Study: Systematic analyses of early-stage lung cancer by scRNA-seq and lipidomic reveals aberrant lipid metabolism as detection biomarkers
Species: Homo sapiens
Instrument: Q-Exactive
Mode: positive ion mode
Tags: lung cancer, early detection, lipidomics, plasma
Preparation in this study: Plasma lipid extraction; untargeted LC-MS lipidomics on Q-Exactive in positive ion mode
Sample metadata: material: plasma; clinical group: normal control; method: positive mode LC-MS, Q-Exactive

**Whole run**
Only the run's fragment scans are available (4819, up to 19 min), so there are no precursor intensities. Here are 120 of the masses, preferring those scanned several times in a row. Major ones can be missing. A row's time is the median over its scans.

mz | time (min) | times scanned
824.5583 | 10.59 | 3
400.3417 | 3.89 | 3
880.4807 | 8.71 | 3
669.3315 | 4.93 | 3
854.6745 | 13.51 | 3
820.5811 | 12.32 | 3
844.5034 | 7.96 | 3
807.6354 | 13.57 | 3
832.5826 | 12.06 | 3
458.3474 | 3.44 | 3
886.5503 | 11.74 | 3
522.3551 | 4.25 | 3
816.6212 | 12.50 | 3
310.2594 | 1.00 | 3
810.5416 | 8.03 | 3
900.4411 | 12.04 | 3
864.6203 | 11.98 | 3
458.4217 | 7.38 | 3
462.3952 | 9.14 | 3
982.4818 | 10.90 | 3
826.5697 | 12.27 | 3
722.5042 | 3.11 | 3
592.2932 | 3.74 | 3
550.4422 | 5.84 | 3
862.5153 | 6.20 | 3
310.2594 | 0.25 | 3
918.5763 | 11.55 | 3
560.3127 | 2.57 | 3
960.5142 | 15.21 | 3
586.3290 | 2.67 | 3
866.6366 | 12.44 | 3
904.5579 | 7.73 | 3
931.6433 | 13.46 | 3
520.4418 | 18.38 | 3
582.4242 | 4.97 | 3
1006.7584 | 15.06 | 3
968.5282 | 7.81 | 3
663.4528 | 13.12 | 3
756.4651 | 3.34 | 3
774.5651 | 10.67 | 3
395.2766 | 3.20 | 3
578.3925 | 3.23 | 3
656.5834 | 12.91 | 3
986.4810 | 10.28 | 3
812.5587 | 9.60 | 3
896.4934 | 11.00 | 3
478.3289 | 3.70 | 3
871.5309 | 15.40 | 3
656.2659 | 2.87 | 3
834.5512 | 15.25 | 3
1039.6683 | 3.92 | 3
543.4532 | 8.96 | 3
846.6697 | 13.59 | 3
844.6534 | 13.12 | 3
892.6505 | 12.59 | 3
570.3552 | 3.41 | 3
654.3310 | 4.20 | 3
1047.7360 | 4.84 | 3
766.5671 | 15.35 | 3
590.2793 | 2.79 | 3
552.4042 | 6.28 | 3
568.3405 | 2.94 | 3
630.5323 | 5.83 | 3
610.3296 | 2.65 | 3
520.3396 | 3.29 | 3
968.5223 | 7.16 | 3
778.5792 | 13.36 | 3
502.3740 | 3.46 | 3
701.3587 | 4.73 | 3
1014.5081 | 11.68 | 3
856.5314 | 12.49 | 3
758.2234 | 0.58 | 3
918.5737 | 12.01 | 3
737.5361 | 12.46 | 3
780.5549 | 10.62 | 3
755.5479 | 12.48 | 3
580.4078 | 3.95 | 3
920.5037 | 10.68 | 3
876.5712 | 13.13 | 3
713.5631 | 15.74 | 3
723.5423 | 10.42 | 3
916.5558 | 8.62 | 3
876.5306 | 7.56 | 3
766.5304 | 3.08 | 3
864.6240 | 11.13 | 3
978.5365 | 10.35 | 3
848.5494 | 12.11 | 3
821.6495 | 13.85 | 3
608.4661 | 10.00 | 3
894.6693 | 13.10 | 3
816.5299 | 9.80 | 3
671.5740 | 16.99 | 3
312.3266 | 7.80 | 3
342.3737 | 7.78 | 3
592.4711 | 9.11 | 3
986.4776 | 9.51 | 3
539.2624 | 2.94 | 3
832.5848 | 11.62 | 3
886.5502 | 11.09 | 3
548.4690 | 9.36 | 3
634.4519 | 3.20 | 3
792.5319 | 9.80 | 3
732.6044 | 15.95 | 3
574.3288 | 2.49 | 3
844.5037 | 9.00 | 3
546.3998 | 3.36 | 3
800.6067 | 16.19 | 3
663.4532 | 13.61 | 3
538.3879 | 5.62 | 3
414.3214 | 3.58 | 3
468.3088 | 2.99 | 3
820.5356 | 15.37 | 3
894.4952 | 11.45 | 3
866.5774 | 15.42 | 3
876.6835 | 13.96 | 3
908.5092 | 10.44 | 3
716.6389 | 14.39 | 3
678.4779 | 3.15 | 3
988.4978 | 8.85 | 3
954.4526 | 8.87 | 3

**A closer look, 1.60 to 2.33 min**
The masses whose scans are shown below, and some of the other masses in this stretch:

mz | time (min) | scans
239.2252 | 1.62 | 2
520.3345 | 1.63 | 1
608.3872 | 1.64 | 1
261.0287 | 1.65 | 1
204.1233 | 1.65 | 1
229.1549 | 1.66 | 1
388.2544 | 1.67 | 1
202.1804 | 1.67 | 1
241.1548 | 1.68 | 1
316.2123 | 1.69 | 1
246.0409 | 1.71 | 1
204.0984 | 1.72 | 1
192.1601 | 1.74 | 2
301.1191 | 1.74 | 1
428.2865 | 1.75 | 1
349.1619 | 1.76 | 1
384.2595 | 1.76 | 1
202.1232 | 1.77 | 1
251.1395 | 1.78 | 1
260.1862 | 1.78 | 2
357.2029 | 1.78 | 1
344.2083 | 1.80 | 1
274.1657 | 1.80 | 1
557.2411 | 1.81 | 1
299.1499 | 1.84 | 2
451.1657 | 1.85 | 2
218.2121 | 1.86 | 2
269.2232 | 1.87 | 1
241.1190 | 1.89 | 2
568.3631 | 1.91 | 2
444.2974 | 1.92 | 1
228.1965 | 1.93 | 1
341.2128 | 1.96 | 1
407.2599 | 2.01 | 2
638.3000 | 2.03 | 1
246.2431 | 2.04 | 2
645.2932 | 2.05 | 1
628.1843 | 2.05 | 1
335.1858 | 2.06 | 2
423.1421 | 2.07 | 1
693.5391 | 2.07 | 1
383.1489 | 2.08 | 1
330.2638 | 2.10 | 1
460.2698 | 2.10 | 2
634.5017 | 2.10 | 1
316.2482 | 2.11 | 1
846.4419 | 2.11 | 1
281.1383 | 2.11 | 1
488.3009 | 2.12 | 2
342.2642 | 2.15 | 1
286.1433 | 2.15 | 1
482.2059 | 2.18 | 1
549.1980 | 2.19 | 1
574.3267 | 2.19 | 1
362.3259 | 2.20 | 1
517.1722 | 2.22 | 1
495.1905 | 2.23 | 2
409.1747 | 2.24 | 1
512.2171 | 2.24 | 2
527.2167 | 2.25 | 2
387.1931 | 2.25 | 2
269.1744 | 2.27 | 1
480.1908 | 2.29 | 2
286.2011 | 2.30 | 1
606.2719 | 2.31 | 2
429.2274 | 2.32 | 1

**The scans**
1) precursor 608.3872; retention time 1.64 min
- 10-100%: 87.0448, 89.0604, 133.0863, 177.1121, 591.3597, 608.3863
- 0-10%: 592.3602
C26H54O14, [M+NH4]+: HO-PEG13-OH or an isomer (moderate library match). OCCOCCOCCOCCOCCOCCOCCOCCOCCOCCOCCOCCOCCO.
Peak formulas, by exact mass: 87.0448 = C4H7O2+; 89.0604 = C4H9O2+; 133.0863 = C6H13O3+; 177.1121 = C8H17O4+; 608.3863 = precursor

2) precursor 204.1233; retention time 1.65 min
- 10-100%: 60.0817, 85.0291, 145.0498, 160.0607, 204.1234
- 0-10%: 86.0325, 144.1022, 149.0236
[M]+, C9H18NO4, CC(=O)OC(CC(=O)O)C[N+](C)(C)C, Acetylcarnitine [level 2] Lipid shorthand: CAR 2:0. Class: Fatty Acyls.
Peak formulas, by exact mass: 60.0817 = C3H10N+ protonated trimethylamine; 85.0291 = C4H5O2+ acylcarnitine marker; 144.1022 = C7H14NO2+ loss of C2H4O2; 145.0498 = C6H9O4+ (*CC(CC(=O)O)OC(C)=O); 204.1234 = precursor

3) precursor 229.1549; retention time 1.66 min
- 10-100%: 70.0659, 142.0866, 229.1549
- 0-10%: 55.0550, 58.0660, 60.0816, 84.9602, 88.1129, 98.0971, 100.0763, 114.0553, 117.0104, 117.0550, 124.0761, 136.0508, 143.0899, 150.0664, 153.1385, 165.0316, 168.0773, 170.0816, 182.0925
The ion is C11H21N2O3+. (p = 0.94).
Ranked candidates for C11H20N2O3 [M]+: Tmap, CC(C(=O)N1CCCC1C(=O)[O-])[N+](C)(C)C (0.17); not listed (0.83)
Peak formulas, by exact mass: 55.0550 = C4H7+; 58.0660 = C3H8N+; 60.0816 = C3H10N+; 70.0659 = C4H8N+; 88.1129 = C5H14N+; 98.0971 = C6H12N+; 100.0763 = C5H10NO+; 114.0553 = C5H8NO2+; 117.0550 = C5H9O3+; 124.0761 = C7H10NO+; 142.0866 = C7H12NO2+ loss of C4H9NO; 153.1385 = C9H17N2+ loss of C2H4O3; 170.0816 = C8H12NO3+ loss of C3H9N; 229.1549 = precursor

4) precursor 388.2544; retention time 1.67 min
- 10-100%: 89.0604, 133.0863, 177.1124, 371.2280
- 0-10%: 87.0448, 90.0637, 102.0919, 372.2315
Octaethylene glycol, OCCOCCOCCOCCOCCOCCOCCOCCO; C16H34O9, [M+NH4]+. No standard was run. (p = 0.91). Class: Organooxygen compounds.
Ranked candidates for C16H34O9 [M+NH4]+: Octaethylene glycol, OCCOCCOCCOCCOCCOCCOCCOCCO (0.91); not listed (0.09)
Peak formulas, by exact mass: 89.0604 = C4H9O2+ (*CCOCCO); 133.0863 = C6H13O3+ (*CCOCCOCCO); 177.1124 = C8H17O4+ (*CCOCCOCCOCCO); 371.2280 = C16H35O9+ loss of NH3

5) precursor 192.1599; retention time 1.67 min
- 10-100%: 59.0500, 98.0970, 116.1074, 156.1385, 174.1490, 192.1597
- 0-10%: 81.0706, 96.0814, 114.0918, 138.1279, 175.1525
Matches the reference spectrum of Triisopropanolamine. Formula C9H21NO3, ion [M+H]+, structure CC(O)CN(CC(C)O)CC(C)O.
Peak formulas, by exact mass: 59.0500 = C3H7O+; 81.0706 = C6H9+; 96.0814 = C6H10N+; 98.0970 = C6H12N+; 114.0918 = C6H12NO+; 116.1074 = C6H14NO+ loss of C3H8O2; 138.1279 = C9H16N+ loss of 3 H2O; 156.1385 = C9H18NO+ loss of 2 H2O; 174.1490 = C9H20NO2+ loss of H2O; 192.1597 = precursor

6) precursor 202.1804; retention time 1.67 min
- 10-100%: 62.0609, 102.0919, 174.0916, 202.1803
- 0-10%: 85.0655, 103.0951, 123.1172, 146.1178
C11H23NO2, seen as [M+H]+. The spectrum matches 4-Hydroxy-1-(2-hydroxyethyl)-2,2,6,6-tetramethylpiperidine, CC1(C)CC(O)CC(C)(C)N1CCO (MSI level 2). A positional isomer or stereoisomer could give the same spectrum.
Peak formulas, by exact mass: 62.0609 = C2H8NO+; 85.0655 = C5H9O+; 102.0919 = C5H12NO+; 123.1172 = C9H15+; 146.1178 = C7H16NO2+ loss of C4H8; 202.1803 = precursor

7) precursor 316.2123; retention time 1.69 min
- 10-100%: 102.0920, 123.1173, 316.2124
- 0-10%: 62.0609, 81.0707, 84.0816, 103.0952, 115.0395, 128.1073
C16H30NO5+; most likely C16H29NO5 as [M+H]+. No structure assigned. (p = 0.91). Class: Fatty Acyls.
Ranked candidates for C16H29NO5 [M+H]+: COC(=O)CCC(=O)OCCN1C(C)(C)CC(O)CC1(C)C (0.11); CC1(C)CC(OC(=O)CCCC(=O)O)CC(C)(C)N1CCO (in silico) (0.03); COC(=O)CCC(=O)OC1CC(C)(C)N(CCO)C(C)(C)C1 (in silico) (0.03); not listed (0.83)
Peak formulas, by exact mass: 62.0609 = C2H8NO+; 81.0707 = C6H9+; 84.0816 = C5H10N+; 102.0920 = C5H12NO+; 115.0395 = C5H7O3+; 123.1173 = C9H15+; 316.2124 = precursor

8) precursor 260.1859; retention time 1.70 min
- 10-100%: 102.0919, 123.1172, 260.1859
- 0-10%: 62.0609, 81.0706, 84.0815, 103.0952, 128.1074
The ion is C13H26NO4+. (p = 0.96).
Peak formulas, by exact mass: 62.0609 = C2H8NO+; 81.0706 = C6H9+; 84.0815 = C5H10N+; 102.0919 = C5H12NO+; 123.1172 = C9H15+; 128.1074 = C7H14NO+; 260.1859 = precursor

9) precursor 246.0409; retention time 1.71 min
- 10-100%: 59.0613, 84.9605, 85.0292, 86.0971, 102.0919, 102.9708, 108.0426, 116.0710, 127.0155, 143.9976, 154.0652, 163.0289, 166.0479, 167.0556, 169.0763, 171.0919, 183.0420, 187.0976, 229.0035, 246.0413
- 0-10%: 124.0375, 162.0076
Best ion formula, uncertain: C7H13NNaO5S+. (p = 0.70).
Peak formulas, by exact mass: 85.0292 = C4H5O2+; 86.0971 = C5H12N+; 102.0919 = C5H12NO+; 108.0426 = C4H7NNaO+; 116.0710 = C5H10NO2+; 124.0375 = C4H7NNaO2+; 143.9976 = CH6NO5S+; 166.0479 = C6H9NNaO3+ loss of CH4O2S; 246.0413 = precursor

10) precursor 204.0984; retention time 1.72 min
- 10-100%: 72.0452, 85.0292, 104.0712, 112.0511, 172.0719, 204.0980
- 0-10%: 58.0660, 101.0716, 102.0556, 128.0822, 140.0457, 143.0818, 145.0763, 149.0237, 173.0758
The ion is C7H14N3O4+. (p = 0.94). Class: Carboxylic acids and derivatives.
Peak formulas, by exact mass: 58.0660 = C3H8N+; 72.0452 = C3H6NO+; 85.0292 = C4H5O2+; 101.0716 = C4H9N2O+; 104.0712 = C4H10NO2+; 112.0511 = C4H6N3O+ loss of C3H8O3; 140.0457 = C5H6N3O2+; 143.0818 = C6H11N2O2+ loss of CH3NO2; 172.0719 = C6H10N3O3+ loss of CH4O; 204.0980 = precursor

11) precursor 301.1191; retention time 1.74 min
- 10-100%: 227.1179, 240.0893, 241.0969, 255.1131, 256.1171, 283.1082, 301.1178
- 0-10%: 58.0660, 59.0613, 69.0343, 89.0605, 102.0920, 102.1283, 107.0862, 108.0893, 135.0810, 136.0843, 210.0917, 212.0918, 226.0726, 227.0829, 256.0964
The ion is C16H17N2O4+. (p = 1.00).
Peak formulas, by exact mass: 58.0660 = C3H8N+; 59.0613 = C2H7N2+; 69.0343 = C4H5O+; 107.0862 = C8H11+; 135.0810 = C9H11O+; 210.0917 = C14H12NO+ loss of C2H5NO3; 227.0829 = C13H11N2O2+ loss of C3H6O2; 227.1179 = C14H15N2O+ loss of C2H2O3; 241.0969 = C14H13N2O2+ loss of C2H4O2; 255.1131 = C15H15N2O2+ loss of CH2O2; 256.0964 = C15H14NO3+ loss of CH3NO; 283.1082 = C16H15N2O3+ loss of H2O; 301.1178 = precursor

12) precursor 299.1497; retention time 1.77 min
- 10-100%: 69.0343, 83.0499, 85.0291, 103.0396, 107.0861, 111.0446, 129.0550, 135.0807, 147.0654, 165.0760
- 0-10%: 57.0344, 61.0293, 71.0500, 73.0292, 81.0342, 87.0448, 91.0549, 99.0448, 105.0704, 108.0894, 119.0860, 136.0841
C15H23O6+; most likely C15H22O6 as [M+H]+. No structure assigned. (p = 0.98).
Ranked candidates for C15H22O6 [M+H]+: Cc1ccc(C2OCC(O)C(C(O)C(O)CO)O2)cc1C (0.14); Cc1ccc(C2OC(CO)C(O)C(C(O)CO)O2)cc1C (0.11); Cc1ccc(C2OCC(O)C(C(O)C(O)CO)O2)c(C)c1 (0.05); not listed (0.70)
Peak formulas, by exact mass: 61.0293 = C2H5O2+; 69.0343 = C4H5O+; 71.0500 = C4H7O+; 73.0292 = C3H5O2+; 81.0342 = C5H5O+; 83.0499 = C5H7O+; 85.0291 = C4H5O2+; 87.0448 = C4H7O2+; 91.0549 = C7H7+; 99.0448 = C5H7O2+; 103.0396 = C4H7O3+; 107.0861 = C8H11+; 111.0446 = C6H7O2+; 119.0860 = C9H11+; 129.0550 = C6H9O3+; 135.0807 = C9H11O+; 147.0654 = C6H11O4+; 165.0760 = C6H13O5+

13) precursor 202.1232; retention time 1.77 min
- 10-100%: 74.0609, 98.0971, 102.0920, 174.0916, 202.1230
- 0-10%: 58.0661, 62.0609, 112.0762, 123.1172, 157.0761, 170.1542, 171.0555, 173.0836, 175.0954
C13H16NO+; most likely C13H15NO as [M+H]+. No structure assigned. (p = 0.74). Class: Quinolines and derivatives.
Ranked candidates for C13H15NO [M+H]+: 6-ethoxy-2,4-dimethylquinoline, CCOc1ccc2nc(C)cc(C)c2c1 (0.33); not listed (0.67)
Peak formulas, by exact mass: 58.0661 = C3H8N+; 62.0609 = C2H8NO+; 74.0609 = C3H8NO+; 98.0971 = C6H12N+; 102.0920 = C5H12NO+; 112.0762 = C6H10NO+ loss of C7H6; 174.0916 = C11H12NO+ loss of C2H4; 202.1230 = precursor

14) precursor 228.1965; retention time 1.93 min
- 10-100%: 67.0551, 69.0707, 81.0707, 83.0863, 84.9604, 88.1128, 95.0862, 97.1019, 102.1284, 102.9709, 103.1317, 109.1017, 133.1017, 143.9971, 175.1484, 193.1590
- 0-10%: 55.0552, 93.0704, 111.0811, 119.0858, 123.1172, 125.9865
The ion is C13H26NO2+. (p = 0.92).
Peak formulas, by exact mass: 55.0552 = C4H7+; 67.0551 = C5H7+; 69.0707 = C5H9+; 81.0707 = C6H9+; 83.0863 = C6H11+; 88.1128 = C5H14N+; 93.0704 = C7H9+; 95.0862 = C7H11+; 97.1019 = C7H13+; 102.1284 = C6H16N+; 109.1017 = C8H13+; 111.0811 = C7H11O+; 119.0858 = C9H11+; 123.1172 = C9H15+; 133.1017 = C10H13+; 175.1484 = C13H19+ loss of 2 H2O + NH3; 193.1590 = C13H21O+ loss of H2O + NH3

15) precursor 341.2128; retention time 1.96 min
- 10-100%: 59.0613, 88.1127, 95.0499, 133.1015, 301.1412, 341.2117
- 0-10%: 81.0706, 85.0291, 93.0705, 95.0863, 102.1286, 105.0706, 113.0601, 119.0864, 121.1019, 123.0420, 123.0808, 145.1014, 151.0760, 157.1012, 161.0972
Low-mass fragments fit 105.0706 C8H9+, 102.1286 C6H16N+, 88.1127 C5H14N+, 81.0706 C6H9+, 59.0613 C2H7N2+. No formula scored well. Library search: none.

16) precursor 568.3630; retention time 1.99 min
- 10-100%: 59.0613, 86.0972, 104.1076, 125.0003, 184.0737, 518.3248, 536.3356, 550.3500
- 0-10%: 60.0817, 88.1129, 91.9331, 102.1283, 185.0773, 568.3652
C27H55NO9P+; most likely C27H54NO9P as [M+H]+. No structure assigned. (p = 0.99). Class: Glycerophospholipids.
Ranked candidates for C27H54NO9P [M+H]+: COC(=O)CCCCCCCCCCCCCCCCC(=O)OCC(O)COP(=O)([O-])OCC[N+](C)(C)C (in silico) (0.14); not listed (0.86)
Peak formulas, by exact mass: 60.0817 = C3H10N+; 86.0972 = C5H12N+; 88.1129 = C5H14N+; 102.1283 = C6H16N+; 104.1076 = C5H14NO+; 125.0003 = C2H6O4P+; 518.3248 = C26H49NO7P+; 536.3356 = C26H51NO8P+ loss of CH4O; 550.3500 = C27H53NO8P+ loss of H2O; 568.3652 = precursor

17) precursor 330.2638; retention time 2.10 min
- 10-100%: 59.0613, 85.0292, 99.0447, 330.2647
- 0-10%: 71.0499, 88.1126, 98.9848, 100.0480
The ion is C18H36NO4+. (p = 1.00). Class: Fatty Acyls.
Peak formulas, by exact mass: 71.0499 = C4H7O+; 85.0292 = C4H5O2+; 99.0447 = C5H7O2+; 330.2647 = precursor

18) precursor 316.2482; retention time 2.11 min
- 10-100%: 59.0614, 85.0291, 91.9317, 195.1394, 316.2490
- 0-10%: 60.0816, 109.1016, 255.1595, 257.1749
Lipid: CAR 10:0 (C17H33NO4, [M+H]+).
Peak formulas, by exact mass: 60.0816 = C3H10N+; 85.0291 = C4H5O2+; 109.1016 = C8H13+; 257.1749 = C14H25O4+ loss of C3H9N; 316.2490 = precursor

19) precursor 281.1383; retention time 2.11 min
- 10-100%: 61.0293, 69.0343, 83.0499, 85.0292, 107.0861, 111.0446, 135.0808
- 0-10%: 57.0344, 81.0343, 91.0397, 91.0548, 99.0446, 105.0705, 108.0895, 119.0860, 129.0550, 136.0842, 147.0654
The ion is C15H21O5+. (p = 1.00).
Ranked candidates for C15H22O6 [M+H-H2O]+: Cc1ccc(C2OC(CO)C(O)C(C(O)CO)O2)cc1C (0.27); Cc1ccc(C2OCC(O)C(C(O)C(O)CO)O2)cc1C (0.09); Cc1ccc(C2OCC(O)C(C(O)C(O)CO)O2)c(C)c1 (0.07); not listed (0.57)
Peak formulas, by exact mass: 57.0344 = C3H5O+; 61.0293 = C2H5O2+; 69.0343 = C4H5O+; 81.0343 = C5H5O+; 83.0499 = C5H7O+; 85.0292 = C4H5O2+; 91.0397 = C3H7O3+; 107.0861 = C8H11+; 111.0446 = C6H7O2+; 119.0860 = C9H11+; 129.0550 = C6H9O3+; 135.0808 = C9H11O+; 147.0654 = C6H11O4+

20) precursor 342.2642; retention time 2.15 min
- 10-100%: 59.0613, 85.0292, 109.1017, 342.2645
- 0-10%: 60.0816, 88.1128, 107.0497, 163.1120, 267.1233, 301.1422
Fragments are those of a acylcarnitine. Mass fits CAR 12:1, C19H35NO4, as [M+H]+.
Peak formulas, by exact mass: 60.0816 = C3H10N+; 85.0292 = C4H5O2+; 88.1128 = C5H14N+; 107.0497 = C7H7O+; 109.1017 = C8H13+; 163.1120 = C11H15O+; 342.2645 = precursor

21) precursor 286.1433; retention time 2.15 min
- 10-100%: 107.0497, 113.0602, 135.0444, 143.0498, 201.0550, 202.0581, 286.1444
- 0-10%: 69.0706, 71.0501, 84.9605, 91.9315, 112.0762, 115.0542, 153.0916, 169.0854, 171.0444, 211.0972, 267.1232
Formula C17H19NO3, ion [M+H]+. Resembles Piperine (O=C(C=CC=Cc1ccc2c(c1)OCO2)N1CCCCC1) but not peak for peak; possibly an isomer. Belongs to Alkaloids and derivatives.
Peak formulas, by exact mass: 69.0706 = C5H9+; 112.0762 = C6H10NO+; 115.0542 = C9H7+; 135.0444 = C8H7O2+; 143.0498 = C10H7O+; 171.0444 = C11H7O2+; 201.0550 = C12H9O3+ loss of C5H11N; 286.1444 = precursor

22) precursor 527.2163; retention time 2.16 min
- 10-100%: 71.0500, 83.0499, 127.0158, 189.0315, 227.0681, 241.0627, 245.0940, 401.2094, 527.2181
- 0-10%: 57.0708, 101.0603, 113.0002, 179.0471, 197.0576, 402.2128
C22H41O10P2+; most likely C22H40O10P2 as [M+H]+. No structure assigned. (p = 0.91).
Ranked candidates for C22H40O10P2 [M+H]+: COP(=O)(OC)OCC(CO)(CO)COP(=O)(OC)Oc1ccc(C(C)(C)C)cc1C(C)(C)C (in silico) (0.13); COP(=O)(OC)OCC(CO)(CO)COP(=O)(OC)Oc1c(C(C)(C)C)cccc1C(C)(C)C (in silico) (0.04); not listed (0.83)
Peak formulas, by exact mass: 71.0500 = C4H7O+; 83.0499 = C5H7O+; 101.0603 = C5H9O2+; 127.0158 = C2H8O4P+; 179.0471 = C6H12O4P+; 189.0315 = C7H10O4P+; 197.0576 = C6H14O5P+; 227.0681 = C7H16O6P+; 241.0627 = C11H14O4P+; 245.0940 = C11H18O4P+; 401.2094 = C20H34O6P+; 527.2181 = precursor

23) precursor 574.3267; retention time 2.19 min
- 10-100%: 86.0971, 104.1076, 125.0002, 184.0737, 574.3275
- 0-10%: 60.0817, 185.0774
The ion is C26H54ClNO8P+. (p = 0.90). Class: Glycerophospholipids.
Ranked candidates for C26H54ClNO8P [M]+: CCCCCCCCC(O)C(Cl)CCCCCCCC(=O)OC(CO)CO[P+]([O-])(O)OCC[N+](C)(C)C (0.14); not listed (0.86)
Peak formulas, by exact mass: 60.0817 = C3H10N+; 86.0971 = C5H12N+; 104.1076 = C5H14NO+; 574.3275 = precursor

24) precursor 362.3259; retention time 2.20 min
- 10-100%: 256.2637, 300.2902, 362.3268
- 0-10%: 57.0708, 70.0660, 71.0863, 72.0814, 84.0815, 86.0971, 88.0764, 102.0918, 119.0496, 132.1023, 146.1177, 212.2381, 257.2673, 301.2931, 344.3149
The ion is C20H44NO4+. (p = 1.00). Class: Organonitrogen compounds.
Peak formulas, by exact mass: 57.0708 = C4H9+; 70.0660 = C4H8N+; 71.0863 = C5H11+; 86.0971 = C5H12N+; 88.0764 = C4H10NO+; 102.0918 = C5H12NO+; 132.1023 = C6H14NO2+; 146.1177 = C7H16NO2+; 212.2381 = C14H30N+; 256.2637 = C16H34NO+; 300.2902 = C18H38NO2+ loss of C2H6O2; 344.3149 = C20H42NO3+ loss of H2O; 362.3268 = precursor

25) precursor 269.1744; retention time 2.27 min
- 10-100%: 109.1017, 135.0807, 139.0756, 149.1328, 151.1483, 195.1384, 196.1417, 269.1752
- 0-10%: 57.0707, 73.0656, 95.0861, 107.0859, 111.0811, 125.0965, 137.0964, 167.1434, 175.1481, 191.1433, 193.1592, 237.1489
C15H25O4+; most likely C15H24O4 as [M+H]+. No structure assigned. (p = 0.91).
Peak formulas, by exact mass: 57.0707 = C4H9+; 73.0656 = C4H9O+; 95.0861 = C7H11+; 107.0859 = C8H11+; 109.1017 = C8H13+; 111.0811 = C7H11O+; 125.0965 = C8H13O+; 135.0807 = C9H11O+; 137.0964 = C9H13O+; 139.0756 = C8H11O2+; 149.1328 = C11H17+; 151.1483 = C11H19+; 167.1434 = C11H19O+; 175.1481 = C13H19+ loss of C2H6O4; 191.1433 = C13H19O+ loss of C2H6O3; 193.1592 = C13H21O+ loss of C2H4O3; 195.1384 = C12H19O2+ loss of C3H6O2; 237.1489 = C14H21O3+ loss of CH4O; 269.1752 = precursor

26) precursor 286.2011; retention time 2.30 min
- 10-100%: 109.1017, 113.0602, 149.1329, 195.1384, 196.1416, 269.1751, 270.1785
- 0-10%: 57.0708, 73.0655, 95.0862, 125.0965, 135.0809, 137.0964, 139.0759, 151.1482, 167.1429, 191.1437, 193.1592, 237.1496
Appears at about the same time as scan 25, and the two masses fit one molecule, C15H24O4, as [M+H]+ there and [M+NH4]+ here. That would make the ion C15H28NO4+.
Peak formulas, by exact mass: 57.0708 = C4H9+; 73.0655 = C4H9O+; 95.0862 = C7H11+; 109.1017 = C8H13+; 113.0602 = C6H9O2+; 135.0809 = C9H11O+; 137.0964 = C9H13O+; 139.0759 = C8H11O2+; 149.1329 = C11H17+; 151.1482 = C11H19+; 167.1429 = C11H19O+; 191.1437 = C13H19O+; 193.1592 = C13H21O+ loss of C2H7NO3; 195.1384 = C12H19O2+ loss of C3H9NO2; 237.1496 = C14H21O3+; 269.1751 = C15H25O4+ loss of NH3

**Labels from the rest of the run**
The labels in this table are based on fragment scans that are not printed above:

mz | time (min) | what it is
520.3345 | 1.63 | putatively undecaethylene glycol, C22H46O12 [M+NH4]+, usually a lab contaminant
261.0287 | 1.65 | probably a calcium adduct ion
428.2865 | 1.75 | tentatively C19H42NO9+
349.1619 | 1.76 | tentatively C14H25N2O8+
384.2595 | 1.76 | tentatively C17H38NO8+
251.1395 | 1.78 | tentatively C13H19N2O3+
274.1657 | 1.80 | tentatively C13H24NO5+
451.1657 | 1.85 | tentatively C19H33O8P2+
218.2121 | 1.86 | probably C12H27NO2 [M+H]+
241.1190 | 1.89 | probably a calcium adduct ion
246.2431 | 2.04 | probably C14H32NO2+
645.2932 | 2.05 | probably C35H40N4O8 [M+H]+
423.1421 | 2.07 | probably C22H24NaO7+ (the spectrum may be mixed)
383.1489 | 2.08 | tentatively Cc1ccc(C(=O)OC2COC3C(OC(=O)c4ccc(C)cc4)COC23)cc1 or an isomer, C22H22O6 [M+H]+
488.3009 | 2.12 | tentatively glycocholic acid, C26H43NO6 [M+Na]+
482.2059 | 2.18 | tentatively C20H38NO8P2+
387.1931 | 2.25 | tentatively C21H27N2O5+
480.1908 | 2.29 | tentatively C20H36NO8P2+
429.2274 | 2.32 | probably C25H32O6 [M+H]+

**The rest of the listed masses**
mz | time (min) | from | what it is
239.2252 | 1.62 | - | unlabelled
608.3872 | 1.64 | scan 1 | tentatively HO-PEG13-OH or an isomer, C26H54O14 [M+NH4]+, usually a lab contaminant
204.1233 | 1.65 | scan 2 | putatively Acetylcarnitine, C9H18NO4 [M]+
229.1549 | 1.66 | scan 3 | C11H21N2O3+
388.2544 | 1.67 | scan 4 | Octaethylene glycol, C16H34O9 [M+NH4]+, usually a lab contaminant
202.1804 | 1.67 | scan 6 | putatively 4-Hydroxy-1-(2-hydroxyethyl)-2,2,6,6-tetramethylpiperidine, C11H23NO2 [M+H]+, usually a lab contaminant
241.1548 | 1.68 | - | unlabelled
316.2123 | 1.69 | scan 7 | probably C16H29NO5 [M+H]+
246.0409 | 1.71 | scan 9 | tentatively C7H13NNaO5S+
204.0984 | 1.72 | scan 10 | C7H14N3O4+
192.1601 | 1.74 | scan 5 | putatively Triisopropanolamine, C9H21NO3 [M+H]+, usually a lab contaminant
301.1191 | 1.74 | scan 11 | C16H17N2O4+
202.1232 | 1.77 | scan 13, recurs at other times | probably C13H15NO [M+H]+ (perhaps background, or a peak's tail)
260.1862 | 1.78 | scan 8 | C13H26NO4+
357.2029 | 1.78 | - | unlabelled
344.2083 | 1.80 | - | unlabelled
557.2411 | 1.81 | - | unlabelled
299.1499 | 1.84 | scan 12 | probably C15H22O6 [M+H]+
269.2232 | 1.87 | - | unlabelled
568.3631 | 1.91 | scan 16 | probably C27H54NO9P [M+H]+
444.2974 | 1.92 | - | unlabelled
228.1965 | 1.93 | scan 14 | C13H26NO2+
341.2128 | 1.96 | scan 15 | unlabelled
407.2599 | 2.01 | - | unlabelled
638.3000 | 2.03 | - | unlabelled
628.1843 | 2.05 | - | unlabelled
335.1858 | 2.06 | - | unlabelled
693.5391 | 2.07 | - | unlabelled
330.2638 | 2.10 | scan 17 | C18H36NO4+
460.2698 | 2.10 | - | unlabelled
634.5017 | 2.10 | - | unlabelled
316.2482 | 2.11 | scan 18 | CAR 10:0, C17H33NO4 [M+H]+
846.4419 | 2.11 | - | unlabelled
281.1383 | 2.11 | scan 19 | C15H21O5+
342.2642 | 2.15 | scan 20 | CAR 12:1, C19H35NO4 [M+H]+
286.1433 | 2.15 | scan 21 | tentatively Piperine or an isomer, C17H19NO3 [M+H]+
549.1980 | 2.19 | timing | probably [M+Na]+ of the molecule that gives 527.2167 (C22H40O10P2)
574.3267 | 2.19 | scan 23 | C26H54ClNO8P+
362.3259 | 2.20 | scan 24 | C20H44NO4+
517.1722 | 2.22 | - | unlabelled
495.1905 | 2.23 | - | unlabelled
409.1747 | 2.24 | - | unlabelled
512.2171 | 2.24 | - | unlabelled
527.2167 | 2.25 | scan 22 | probably C22H40O10P2 [M+H]+
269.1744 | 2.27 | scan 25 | probably C15H24O4 [M+H]+
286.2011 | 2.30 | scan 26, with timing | probably [M+NH4]+ of the molecule that gives 269.1744 (C15H24O4)
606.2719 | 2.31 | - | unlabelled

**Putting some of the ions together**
- At 2.25 min, 2 masses probably come from one molecule, C22H40O10P2: 527.2167 [M+H]+ and 549.1980 [M+Na]+.
- At 2.27 min, 2 masses probably come from one molecule, C15H24O4: 269.1744 [M+H]+ and 286.2011 [M+NH4]+.